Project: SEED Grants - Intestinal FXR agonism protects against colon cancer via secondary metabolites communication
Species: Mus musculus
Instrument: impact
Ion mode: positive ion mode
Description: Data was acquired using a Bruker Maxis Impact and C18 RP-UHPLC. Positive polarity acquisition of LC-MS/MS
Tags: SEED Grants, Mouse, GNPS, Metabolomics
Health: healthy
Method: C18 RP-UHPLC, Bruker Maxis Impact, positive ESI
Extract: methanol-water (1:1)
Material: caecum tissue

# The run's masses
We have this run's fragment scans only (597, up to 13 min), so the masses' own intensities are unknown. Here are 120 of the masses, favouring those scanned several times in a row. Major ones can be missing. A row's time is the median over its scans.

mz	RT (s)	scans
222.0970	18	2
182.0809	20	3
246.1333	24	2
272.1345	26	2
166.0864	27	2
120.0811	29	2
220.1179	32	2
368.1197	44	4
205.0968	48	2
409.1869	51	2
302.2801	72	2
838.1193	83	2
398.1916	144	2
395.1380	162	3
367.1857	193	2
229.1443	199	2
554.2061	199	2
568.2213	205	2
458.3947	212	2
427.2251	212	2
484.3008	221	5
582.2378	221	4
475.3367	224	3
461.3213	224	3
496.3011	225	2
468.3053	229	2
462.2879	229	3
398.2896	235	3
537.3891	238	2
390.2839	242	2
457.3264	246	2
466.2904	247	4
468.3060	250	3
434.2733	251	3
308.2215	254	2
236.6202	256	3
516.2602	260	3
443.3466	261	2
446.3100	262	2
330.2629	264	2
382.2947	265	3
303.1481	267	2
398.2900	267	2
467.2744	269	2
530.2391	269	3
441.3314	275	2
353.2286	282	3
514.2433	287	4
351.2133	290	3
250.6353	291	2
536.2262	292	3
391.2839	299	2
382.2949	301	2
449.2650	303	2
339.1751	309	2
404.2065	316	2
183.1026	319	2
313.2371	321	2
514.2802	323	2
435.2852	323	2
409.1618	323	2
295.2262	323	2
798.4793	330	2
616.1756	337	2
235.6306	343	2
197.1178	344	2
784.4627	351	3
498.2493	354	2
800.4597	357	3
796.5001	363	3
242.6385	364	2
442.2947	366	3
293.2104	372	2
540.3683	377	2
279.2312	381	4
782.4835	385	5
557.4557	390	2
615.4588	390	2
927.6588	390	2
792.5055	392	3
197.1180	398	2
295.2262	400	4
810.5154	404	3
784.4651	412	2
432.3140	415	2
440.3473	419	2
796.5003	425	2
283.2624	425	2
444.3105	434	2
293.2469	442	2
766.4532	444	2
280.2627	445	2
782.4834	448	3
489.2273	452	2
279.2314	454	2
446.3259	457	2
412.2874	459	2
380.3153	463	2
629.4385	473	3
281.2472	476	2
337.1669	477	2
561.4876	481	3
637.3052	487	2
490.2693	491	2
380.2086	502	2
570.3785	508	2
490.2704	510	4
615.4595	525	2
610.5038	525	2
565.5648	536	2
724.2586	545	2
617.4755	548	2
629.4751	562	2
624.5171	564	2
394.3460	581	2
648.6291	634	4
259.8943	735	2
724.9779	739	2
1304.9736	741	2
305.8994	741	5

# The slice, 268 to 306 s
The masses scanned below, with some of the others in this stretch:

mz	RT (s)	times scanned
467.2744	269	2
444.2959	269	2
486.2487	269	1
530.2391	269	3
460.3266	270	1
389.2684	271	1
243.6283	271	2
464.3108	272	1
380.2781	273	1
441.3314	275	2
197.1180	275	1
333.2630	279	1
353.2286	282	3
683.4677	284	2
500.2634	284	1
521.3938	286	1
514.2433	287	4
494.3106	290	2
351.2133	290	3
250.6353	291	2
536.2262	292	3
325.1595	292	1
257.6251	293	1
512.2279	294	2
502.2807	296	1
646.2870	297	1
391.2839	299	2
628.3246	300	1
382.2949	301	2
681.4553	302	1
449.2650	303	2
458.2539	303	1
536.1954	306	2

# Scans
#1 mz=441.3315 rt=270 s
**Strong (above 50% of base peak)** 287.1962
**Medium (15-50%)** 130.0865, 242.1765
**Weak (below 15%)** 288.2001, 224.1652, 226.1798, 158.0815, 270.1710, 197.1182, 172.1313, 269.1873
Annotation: Tentative composition C24H45N2O5+. A better scan would help confirm this. Confidence 0.77.

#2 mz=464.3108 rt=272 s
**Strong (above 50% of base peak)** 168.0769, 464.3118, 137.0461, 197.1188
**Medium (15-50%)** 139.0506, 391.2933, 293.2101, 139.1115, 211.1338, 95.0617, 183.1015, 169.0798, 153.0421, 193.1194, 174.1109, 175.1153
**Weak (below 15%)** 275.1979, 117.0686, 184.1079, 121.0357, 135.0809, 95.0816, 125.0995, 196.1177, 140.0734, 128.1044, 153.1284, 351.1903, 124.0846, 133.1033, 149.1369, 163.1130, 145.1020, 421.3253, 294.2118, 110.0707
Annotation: By mass alone: 168.0769 C7H10N3O2+, 139.1115 C9H15O+, 139.0506 C6H7N2O2+, 135.0809 C9H11O+, 110.0707 C5H8N3+.

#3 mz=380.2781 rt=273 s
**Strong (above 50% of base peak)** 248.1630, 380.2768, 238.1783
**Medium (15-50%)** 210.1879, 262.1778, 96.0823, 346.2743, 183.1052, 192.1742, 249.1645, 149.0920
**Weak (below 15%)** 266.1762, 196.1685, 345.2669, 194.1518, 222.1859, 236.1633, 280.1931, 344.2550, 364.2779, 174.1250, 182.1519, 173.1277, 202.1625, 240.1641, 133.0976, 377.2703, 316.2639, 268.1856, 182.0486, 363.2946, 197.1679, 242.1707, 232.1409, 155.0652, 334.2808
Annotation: By mass alone: 149.0920 C5H13N2O3+, 133.0976 C5H13N2O2+.

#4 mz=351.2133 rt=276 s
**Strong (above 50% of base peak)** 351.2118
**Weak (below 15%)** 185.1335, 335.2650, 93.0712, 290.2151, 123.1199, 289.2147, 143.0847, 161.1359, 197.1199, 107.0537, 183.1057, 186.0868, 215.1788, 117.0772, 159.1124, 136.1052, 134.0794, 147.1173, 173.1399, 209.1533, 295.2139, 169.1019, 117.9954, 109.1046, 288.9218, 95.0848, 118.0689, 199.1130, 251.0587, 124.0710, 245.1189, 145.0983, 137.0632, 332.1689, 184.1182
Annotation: By mass alone: 173.1399 C7H17N4O+, 169.1019 C13H13+, 147.1173 C11H15+.

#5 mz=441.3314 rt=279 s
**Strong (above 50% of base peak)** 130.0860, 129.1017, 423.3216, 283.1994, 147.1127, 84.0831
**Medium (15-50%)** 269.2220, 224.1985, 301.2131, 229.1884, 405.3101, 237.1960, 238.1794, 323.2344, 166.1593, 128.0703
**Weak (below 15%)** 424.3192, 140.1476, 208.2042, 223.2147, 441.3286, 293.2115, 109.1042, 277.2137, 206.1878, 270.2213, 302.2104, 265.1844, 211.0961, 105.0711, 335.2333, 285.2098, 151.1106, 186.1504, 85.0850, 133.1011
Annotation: Fragments: 423.3216 C24H43N2O4+, 147.1127 C6H15N2O2+, 130.0860 C6H12NO2+, 129.1017 C6H13N2O+. Tentative composition C24H45N2O5+. Confidence 0.69.

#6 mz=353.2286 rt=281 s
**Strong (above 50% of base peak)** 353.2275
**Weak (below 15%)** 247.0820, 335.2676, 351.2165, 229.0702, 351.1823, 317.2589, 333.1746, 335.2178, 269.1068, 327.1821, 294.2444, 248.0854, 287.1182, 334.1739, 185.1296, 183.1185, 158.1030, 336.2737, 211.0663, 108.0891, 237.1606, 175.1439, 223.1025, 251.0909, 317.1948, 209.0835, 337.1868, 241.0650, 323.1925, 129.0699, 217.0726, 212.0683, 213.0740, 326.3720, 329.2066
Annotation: Losses from the precursor: H2O to 335.2178. By mass alone: 129.0699 C10H9+.

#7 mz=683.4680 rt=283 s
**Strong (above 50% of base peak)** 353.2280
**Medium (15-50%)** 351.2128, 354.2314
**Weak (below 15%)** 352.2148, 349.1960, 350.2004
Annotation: Tentative composition C36H68NaO10+.

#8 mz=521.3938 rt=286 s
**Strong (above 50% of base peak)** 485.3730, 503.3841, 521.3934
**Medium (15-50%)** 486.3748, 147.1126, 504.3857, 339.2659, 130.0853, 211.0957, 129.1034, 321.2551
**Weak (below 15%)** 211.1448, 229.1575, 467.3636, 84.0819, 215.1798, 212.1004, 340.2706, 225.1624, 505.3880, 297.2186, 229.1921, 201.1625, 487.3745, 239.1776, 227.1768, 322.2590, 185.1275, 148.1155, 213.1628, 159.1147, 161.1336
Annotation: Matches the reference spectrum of Lys-DCA. Formula C30H52N2O5, ion [M+H]+, structure CC(CCC(=O)NC(CCCCN)C(=O)O)C1CCC2C3CCC4CC(O)CCC4(C)C3CC(O)C12C. Could also be Lys-CDCA (CC(CCC(=O)NC(CCCCN)C(=O)O)C1CCC2C3C(O)CC4CC(O)CCC4(C)C3CCC12C).

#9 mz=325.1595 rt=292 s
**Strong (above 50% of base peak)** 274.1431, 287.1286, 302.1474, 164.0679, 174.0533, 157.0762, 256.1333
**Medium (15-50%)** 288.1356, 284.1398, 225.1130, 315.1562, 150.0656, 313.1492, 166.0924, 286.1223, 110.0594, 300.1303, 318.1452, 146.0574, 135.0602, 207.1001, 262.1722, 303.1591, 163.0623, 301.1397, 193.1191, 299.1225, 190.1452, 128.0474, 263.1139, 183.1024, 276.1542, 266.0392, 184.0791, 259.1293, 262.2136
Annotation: By mass alone: 150.0656 C7H8N3O+.

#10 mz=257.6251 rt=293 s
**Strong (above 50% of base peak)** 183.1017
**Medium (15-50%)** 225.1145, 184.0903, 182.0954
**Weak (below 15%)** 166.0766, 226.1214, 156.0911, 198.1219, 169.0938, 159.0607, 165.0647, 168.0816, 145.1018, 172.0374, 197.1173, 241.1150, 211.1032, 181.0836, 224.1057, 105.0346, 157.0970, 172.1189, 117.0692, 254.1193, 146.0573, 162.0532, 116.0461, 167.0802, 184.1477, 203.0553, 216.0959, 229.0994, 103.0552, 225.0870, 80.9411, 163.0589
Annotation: Unknown.

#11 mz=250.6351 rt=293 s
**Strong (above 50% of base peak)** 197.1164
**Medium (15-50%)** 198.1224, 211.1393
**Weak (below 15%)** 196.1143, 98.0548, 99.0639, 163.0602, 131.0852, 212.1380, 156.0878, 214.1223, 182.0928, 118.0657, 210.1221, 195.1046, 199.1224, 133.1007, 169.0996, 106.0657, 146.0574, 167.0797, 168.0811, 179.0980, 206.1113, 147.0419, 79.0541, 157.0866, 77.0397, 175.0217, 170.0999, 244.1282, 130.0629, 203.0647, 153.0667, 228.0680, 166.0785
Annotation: Unassigned.

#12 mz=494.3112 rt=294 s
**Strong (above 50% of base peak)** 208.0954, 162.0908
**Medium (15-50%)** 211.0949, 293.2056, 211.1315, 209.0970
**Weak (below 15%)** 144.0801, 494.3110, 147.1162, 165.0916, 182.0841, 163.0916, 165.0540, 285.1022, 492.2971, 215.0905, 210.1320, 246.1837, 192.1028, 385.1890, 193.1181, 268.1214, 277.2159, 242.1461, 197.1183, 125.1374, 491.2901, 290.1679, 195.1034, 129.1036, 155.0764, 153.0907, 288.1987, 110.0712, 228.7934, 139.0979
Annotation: By mass alone: 165.0916 C10H13O2+, 147.1162 C11H15+, 144.0801 C10H10N+, 139.0979 C6H11N4+, 110.0712 C5H8N3+.

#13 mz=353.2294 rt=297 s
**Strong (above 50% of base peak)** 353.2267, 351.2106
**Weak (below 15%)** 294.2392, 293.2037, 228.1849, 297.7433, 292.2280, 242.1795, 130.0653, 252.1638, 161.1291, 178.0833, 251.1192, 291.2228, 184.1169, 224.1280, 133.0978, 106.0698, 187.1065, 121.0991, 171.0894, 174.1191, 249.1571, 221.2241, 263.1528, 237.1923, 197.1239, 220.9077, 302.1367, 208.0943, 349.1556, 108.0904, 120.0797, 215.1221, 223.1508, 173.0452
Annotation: By mass alone: 130.0653 C9H8N+.

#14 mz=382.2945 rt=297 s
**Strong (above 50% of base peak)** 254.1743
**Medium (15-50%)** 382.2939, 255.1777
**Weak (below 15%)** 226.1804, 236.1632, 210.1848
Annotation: Tentative composition C22H40NO4+. A better scan would help confirm this. Confidence 0.76.

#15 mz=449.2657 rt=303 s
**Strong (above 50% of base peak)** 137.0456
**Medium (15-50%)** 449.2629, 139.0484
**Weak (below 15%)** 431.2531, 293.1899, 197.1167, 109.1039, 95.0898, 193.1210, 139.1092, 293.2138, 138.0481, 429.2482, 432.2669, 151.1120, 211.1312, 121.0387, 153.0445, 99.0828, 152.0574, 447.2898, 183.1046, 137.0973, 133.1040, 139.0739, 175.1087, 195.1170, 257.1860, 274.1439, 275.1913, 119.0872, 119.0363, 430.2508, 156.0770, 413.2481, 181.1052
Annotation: By mass alone: 151.1120 C10H15O+, 137.0456 C5H5N4O+.

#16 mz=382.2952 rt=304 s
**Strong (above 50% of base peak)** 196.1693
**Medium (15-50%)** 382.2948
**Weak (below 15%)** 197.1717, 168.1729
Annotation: Tentative composition C22H40NO4+. Confidence 0.78.

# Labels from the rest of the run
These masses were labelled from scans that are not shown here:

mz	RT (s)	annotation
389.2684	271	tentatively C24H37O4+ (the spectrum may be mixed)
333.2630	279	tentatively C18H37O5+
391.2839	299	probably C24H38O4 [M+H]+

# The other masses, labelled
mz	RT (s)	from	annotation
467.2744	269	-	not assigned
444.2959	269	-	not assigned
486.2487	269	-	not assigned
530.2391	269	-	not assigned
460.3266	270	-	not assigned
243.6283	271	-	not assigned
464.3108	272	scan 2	not assigned
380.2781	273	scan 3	not assigned
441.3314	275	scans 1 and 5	tentatively C24H45N2O5+
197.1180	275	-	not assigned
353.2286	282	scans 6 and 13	not assigned
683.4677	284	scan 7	tentatively C36H68NaO10+
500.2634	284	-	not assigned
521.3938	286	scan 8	putatively Lys-DCA or an isomer, C30H52N2O5 [M+H]+
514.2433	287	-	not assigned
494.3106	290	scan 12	not assigned
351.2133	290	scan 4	not assigned
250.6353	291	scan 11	not assigned
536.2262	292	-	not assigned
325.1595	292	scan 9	not assigned
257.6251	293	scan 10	not assigned
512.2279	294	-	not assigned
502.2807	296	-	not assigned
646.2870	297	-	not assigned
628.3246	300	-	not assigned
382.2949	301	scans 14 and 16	tentatively C22H40NO4+
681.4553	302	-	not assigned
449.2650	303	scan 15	not assigned
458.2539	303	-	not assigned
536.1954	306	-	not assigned